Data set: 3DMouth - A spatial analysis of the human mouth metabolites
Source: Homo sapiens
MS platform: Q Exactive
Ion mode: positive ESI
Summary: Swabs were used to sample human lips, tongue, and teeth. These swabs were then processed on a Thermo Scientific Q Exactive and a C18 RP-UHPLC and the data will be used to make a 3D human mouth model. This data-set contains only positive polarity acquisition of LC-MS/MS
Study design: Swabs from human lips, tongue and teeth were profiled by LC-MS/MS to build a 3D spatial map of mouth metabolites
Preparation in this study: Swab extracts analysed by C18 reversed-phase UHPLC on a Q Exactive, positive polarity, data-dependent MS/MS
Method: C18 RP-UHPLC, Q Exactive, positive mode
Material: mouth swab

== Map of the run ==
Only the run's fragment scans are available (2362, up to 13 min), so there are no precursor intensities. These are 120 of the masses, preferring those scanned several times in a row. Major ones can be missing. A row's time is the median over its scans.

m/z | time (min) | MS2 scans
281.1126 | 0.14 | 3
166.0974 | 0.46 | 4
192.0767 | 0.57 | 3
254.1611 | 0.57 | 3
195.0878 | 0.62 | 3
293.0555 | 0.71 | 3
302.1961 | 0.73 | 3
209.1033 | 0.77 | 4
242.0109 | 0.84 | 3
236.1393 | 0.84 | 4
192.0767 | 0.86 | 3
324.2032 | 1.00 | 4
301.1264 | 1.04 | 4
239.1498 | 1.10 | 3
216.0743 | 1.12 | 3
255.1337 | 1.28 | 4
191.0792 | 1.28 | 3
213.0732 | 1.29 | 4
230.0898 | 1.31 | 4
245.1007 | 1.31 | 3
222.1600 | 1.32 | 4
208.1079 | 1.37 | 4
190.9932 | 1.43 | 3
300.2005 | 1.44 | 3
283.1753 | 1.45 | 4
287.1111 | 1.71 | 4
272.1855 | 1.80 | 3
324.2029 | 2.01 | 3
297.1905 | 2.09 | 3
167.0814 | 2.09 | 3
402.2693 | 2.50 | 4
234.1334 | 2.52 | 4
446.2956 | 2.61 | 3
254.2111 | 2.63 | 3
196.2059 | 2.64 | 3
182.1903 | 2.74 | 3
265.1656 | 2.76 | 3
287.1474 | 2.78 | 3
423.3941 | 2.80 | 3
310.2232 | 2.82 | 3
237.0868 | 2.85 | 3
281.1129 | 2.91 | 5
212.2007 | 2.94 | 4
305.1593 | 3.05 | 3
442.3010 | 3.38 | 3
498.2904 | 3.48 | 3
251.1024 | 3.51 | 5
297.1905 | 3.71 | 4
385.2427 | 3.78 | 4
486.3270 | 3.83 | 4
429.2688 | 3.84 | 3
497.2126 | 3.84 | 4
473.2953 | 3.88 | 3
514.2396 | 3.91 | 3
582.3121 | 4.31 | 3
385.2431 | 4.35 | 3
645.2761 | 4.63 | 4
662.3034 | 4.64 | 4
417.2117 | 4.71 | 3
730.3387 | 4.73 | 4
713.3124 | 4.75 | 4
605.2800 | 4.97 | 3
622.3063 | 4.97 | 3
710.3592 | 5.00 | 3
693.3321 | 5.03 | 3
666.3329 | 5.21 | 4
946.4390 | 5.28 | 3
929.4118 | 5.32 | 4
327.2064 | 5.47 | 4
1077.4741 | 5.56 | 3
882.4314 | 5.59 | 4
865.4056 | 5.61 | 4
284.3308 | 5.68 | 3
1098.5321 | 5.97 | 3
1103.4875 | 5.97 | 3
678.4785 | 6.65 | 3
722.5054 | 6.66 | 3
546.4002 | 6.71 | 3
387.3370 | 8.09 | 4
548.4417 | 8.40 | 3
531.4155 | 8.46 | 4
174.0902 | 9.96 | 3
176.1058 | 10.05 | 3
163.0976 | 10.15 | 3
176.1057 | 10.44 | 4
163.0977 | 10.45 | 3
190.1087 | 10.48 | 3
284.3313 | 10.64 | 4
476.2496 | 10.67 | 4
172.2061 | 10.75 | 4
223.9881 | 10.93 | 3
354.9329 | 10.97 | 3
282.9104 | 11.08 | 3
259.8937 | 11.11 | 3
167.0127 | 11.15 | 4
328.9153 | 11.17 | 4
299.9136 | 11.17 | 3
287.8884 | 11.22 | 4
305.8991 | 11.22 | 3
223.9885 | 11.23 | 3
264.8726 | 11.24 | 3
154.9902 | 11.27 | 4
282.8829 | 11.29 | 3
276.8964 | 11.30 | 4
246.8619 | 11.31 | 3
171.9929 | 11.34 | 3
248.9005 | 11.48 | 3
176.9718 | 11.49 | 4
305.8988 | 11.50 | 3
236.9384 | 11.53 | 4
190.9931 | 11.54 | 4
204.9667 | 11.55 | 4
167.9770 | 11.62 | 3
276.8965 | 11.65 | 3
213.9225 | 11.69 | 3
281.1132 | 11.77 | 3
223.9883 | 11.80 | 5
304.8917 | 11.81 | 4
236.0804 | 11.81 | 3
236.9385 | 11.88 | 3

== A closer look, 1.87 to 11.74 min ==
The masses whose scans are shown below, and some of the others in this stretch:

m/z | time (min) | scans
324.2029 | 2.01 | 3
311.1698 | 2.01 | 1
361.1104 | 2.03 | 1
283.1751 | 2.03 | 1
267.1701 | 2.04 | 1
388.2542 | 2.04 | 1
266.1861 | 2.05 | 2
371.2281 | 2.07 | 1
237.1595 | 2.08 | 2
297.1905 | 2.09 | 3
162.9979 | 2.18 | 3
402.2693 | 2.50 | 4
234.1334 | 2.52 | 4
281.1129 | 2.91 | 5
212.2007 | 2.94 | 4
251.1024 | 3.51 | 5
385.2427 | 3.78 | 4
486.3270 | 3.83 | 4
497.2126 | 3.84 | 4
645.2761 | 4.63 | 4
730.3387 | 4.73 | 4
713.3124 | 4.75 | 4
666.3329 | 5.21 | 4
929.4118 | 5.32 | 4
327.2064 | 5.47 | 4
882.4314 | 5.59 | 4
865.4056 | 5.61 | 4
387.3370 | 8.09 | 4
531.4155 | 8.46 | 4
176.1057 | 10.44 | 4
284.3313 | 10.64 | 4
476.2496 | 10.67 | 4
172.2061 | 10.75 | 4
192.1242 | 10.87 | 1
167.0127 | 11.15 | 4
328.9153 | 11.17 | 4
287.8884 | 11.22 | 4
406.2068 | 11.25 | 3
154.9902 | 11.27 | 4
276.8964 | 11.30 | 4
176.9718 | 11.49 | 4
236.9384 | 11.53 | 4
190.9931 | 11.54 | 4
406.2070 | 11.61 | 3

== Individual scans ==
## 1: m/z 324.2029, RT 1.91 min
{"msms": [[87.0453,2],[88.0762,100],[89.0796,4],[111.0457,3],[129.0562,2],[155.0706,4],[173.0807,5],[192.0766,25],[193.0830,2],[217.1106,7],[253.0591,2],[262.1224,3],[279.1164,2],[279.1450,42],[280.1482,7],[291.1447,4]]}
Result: Ion formula probably C14H30NO7+. This ion alone may not settle the call. Estimated probability 0.69.
Fragment ions: 88.0762 C4H10NO+; 279.1450 C12H23O7+

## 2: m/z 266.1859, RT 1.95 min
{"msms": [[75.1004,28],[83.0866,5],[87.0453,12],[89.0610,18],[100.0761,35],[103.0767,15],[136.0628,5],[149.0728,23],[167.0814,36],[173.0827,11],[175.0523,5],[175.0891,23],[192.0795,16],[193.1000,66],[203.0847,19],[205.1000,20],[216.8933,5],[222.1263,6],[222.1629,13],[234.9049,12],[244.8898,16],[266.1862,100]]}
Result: Ion formula C14H24N3O2+; adduct and structure open. This scan alone may not settle the call.

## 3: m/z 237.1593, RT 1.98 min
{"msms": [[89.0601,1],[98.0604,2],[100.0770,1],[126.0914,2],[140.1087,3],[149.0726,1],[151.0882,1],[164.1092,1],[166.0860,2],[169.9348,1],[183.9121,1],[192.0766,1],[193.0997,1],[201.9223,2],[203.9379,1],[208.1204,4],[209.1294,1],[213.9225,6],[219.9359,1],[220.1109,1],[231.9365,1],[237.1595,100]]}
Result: Ion formula probably C13H21N2O2+. The call may need more than this one scan. Estimated probability 0.53.
Fragment ions: 98.0604 C5H8NO+; 100.0770 C5H10NO+; 126.0914 C7H12NO+; 140.1087 C8H14NO+; 149.0726 C8H9N2O+; 151.0882 C8H11N2O+; 164.1092 C10H14NO+; 166.0860 C9H12NO2+; 193.0997 C10H13N2O2+; 209.1294 C11H17N2O2+; 237.1595 C13H21N2O2+ precursor

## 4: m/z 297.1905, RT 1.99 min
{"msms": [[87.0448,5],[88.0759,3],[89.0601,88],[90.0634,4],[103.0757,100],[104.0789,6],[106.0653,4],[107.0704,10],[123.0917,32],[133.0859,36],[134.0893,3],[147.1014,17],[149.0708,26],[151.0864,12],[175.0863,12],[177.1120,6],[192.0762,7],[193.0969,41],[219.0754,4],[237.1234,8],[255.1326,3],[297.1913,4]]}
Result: Tentatively hexaethylene glycol monomethyl ether, COCCOCCOCCOCCOCCOCCO or a related isomer (C13H28O7, [M+H]+). Estimated probability 0.52. Class: Organooxygen compounds.
Candidates for C13H28O7 [M+H]+, with the chance of each: hexaethylene glycol monomethyl ether, COCCOCCOCCOCCOCCOCCO, p=44%; not listed, p=56%
Fragment ions: 87.0448 C4H7O2+; 89.0601 C4H9O2+; 103.0757 C5H11O2+; 107.0704 C4H11O3+; 147.1014 C7H15O3+; 177.1120 C8H17O4+; 297.1913 C13H29O7+ precursor

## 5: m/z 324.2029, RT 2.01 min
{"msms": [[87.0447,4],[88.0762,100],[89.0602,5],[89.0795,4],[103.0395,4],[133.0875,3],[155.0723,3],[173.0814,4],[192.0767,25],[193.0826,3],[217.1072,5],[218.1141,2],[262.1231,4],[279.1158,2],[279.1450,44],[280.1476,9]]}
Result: Ion formula C14H30NO7+; adduct and structure open. This scan alone may not settle the call. Estimated probability 0.93.
Fragment ions: 89.0602 C4H9O2+; 103.0395 C4H7O3+; 279.1450 C12H23O7+

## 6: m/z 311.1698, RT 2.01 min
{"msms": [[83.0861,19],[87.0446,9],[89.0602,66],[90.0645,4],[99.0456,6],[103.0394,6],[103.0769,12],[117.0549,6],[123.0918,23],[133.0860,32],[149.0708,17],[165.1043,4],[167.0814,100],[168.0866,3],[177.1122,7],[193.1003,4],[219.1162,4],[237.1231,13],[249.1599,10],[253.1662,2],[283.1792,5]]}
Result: Ion formula probably C13H27O8+. Some main peaks are unassigned, so the spectrum may be mixed.

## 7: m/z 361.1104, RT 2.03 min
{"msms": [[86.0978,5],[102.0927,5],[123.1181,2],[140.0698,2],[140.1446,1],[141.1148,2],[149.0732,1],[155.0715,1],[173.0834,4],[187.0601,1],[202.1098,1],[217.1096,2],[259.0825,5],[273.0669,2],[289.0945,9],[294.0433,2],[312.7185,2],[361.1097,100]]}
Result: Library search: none. Formula: undetermined. Low-mass fragments fit 140.1446 C9H18N+, 123.1181 C9H15+, 86.0978 C5H12N+. Possible markers: 86.0978 (leucine or isoleucine immonium).

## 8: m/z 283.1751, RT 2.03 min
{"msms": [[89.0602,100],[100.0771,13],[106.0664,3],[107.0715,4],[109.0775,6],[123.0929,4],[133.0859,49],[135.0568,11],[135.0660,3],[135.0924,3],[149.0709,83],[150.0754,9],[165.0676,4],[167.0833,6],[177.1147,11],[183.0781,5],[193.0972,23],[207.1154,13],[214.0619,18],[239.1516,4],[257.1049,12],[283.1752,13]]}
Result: [M+H]+ of C12H26O7; best candidate, uncertain: Hexaethylene glycol, OCCOCCOCCOCCOCCOCCO.

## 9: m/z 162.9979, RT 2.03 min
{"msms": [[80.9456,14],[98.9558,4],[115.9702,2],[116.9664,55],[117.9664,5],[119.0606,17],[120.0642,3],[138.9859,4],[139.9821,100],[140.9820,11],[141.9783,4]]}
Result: Reads as inorganic or metal-containing ion. Estimated probability 0.80.

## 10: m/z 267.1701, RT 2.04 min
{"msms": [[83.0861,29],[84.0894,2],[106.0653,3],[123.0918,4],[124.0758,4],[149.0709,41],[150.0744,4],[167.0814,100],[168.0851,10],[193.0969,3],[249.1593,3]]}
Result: Ion formula probably C14H23N2O3+. Estimated probability 0.86.
Fragment ions: 83.0861 C6H11+; 149.0709 C8H9N2O+; 167.0814 C8H11N2O2+

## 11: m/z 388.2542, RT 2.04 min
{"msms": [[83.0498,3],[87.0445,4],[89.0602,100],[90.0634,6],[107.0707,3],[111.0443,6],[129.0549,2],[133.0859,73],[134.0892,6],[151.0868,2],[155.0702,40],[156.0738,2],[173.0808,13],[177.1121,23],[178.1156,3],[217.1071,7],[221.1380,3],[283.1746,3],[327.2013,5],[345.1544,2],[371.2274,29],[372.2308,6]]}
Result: [M+NH4]+ of C16H34O9; best candidate, uncertain: Octaethylene glycol, OCCOCCOCCOCCOCCOCCOCCOCCO. Estimated probability 0.54. Class: Organooxygen compounds.
Candidates for C16H34O9 [M+NH4]+, with the chance of each: Octaethylene glycol, OCCOCCOCCOCCOCCOCCOCCOCCO, p=54%; not listed, p=46%
Fragment ions: 89.0602 C4H9O2+; 111.0443 C6H7O2+; 177.1121 C8H17O4+; 327.2013 C14H31O8+; 371.2274 C16H35O9+

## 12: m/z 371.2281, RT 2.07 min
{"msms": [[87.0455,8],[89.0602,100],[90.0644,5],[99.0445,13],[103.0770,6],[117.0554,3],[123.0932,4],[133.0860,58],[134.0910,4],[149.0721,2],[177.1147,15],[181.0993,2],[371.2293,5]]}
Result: Comes out with scan 11, and together they fit one molecule, C16H34O9, as [M+NH4]+ there and [M+H]+ here. C16H34O9, seen as [M+H]+; assigned to Octaethylene glycol, OCCOCCOCCOCCOCCOCCOCCOCCO. Estimated probability 0.90. Class: Organooxygen compounds.
Candidates for C16H34O9 [M+H]+, with the chance of each: Octaethylene glycol, OCCOCCOCCOCCOCCOCCOCCOCCO, p=90%; not listed, p=10%
Fragment ions: 87.0455 C4H7O2+; 89.0602 C4H9O2+ from *CCOCCO; 99.0445 C5H7O2+; 103.0770 C5H11O2+; 371.2293 C16H35O9+ precursor

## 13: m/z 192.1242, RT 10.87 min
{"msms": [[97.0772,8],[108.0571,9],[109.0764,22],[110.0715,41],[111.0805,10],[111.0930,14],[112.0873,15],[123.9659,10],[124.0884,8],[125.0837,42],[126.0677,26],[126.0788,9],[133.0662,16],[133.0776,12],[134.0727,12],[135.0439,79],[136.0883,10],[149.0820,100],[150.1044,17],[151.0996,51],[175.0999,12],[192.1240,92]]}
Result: Ion formula C9H14N5+; adduct and structure open. Estimated probability 0.93.
Fragment ions: 97.0772 C5H9N2+; 108.0571 C5H6N3+; 109.0764 C6H9N2+; 110.0715 C5H8N3+; 111.0930 C6H11N2+; 112.0873 C5H10N3+; 124.0884 C6H10N3+; 125.0837 C5H9N4+; 134.0727 C7H8N3+; 136.0883 C7H10N3+; 149.0820 C7H9N4+; 150.1044 C8H12N3+; 151.0996 C7H11N4+; 175.0999 C9H11N4+; 192.1240 C9H14N5+ precursor

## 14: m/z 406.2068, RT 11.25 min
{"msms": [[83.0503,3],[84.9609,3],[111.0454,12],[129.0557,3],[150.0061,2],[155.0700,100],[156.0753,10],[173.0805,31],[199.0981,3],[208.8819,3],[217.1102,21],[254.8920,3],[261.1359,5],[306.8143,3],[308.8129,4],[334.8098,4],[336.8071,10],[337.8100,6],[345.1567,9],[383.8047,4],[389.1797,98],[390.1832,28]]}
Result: Ion formula C18H32NO9+; adduct and structure open. Estimated probability 0.99. Class: Carboxylic acids and derivatives.
Fragment ions: 111.0454 C6H7O2+; 261.1359 C12H21O6+; 345.1567 C16H25O8+; 389.1797 C18H29O9+

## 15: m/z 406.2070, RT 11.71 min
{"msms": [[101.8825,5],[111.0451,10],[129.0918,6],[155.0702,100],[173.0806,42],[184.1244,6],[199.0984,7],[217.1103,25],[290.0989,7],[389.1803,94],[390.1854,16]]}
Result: Ion formula C18H32NO9+; adduct and structure open. Estimated probability 0.99. Class: Carboxylic acids and derivatives.
Fragment ions: 111.0451 C6H7O2+; 129.0918 C7H13O2+; 199.0984 C10H15O4+; 389.1803 C18H29O9+

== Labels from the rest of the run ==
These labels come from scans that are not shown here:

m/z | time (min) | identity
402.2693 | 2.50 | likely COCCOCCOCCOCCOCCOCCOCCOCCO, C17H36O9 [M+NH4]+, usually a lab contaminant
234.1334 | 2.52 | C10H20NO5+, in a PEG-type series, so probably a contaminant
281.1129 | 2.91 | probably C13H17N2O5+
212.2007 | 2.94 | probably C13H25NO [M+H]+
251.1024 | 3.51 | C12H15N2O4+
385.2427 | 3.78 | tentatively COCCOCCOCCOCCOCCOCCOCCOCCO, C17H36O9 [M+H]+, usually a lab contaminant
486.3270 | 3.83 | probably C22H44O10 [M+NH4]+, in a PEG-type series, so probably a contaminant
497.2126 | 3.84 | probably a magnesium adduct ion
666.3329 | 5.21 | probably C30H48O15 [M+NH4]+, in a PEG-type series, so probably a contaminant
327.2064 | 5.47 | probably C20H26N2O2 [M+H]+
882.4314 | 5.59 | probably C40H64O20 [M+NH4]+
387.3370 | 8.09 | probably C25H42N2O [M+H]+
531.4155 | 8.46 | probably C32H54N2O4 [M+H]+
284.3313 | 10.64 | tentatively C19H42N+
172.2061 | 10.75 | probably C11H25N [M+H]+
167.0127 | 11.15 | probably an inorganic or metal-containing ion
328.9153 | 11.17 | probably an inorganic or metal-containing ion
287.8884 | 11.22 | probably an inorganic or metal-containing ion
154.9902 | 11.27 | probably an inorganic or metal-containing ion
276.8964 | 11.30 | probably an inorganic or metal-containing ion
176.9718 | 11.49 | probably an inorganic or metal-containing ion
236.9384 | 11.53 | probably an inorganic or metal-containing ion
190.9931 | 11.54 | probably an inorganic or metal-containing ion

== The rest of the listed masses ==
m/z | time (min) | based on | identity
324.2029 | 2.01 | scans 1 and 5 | tentatively C14H30NO7+
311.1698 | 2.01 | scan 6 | tentatively C13H27O8+ (the spectrum may be mixed)
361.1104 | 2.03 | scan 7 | unknown
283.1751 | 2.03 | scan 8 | tentatively Hexaethylene glycol, C12H26O7 [M+H]+, usually a lab contaminant
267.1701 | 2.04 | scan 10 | tentatively C14H23N2O3+
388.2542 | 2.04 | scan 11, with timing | probably [M+NH4]+ of the molecule that gives 371.2281 (Octaethylene glycol), usually a lab contaminant
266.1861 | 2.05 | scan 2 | probably C14H24N3O2+
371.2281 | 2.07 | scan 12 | Octaethylene glycol, C16H34O9 [M+H]+, usually a lab contaminant
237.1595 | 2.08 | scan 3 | tentatively C13H21N2O2+
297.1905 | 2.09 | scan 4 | tentatively hexaethylene glycol monomethyl ether or an isomer, C13H28O7 [M+H]+, usually a lab contaminant
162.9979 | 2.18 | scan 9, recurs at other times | probably an inorganic or metal-containing ion (perhaps background, or a peak's tail)
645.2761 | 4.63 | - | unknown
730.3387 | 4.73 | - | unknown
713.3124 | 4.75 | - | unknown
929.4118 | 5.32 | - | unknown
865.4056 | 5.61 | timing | probably [M+H]+ of the molecule that gives 882.4314 (C40H64O20)
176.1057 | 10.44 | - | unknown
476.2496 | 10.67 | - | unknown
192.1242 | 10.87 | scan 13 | C9H14N5+
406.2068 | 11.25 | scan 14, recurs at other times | C18H32NO9+ (perhaps background, or a peak's tail)
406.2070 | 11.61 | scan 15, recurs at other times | C18H32NO9+ (perhaps background, or a peak's tail)

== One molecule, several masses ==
- At 2.07 min, 2 masses probably come from one molecule, Octaethylene glycol (C16H34O9), usually a lab contaminant: 371.2281 [M+H]+ and 388.2542 [M+NH4]+.
- At 5.59 min, 2 masses probably come from one molecule, C40H64O20: 882.4314 [M+NH4]+ and 865.4056 [M+H]+.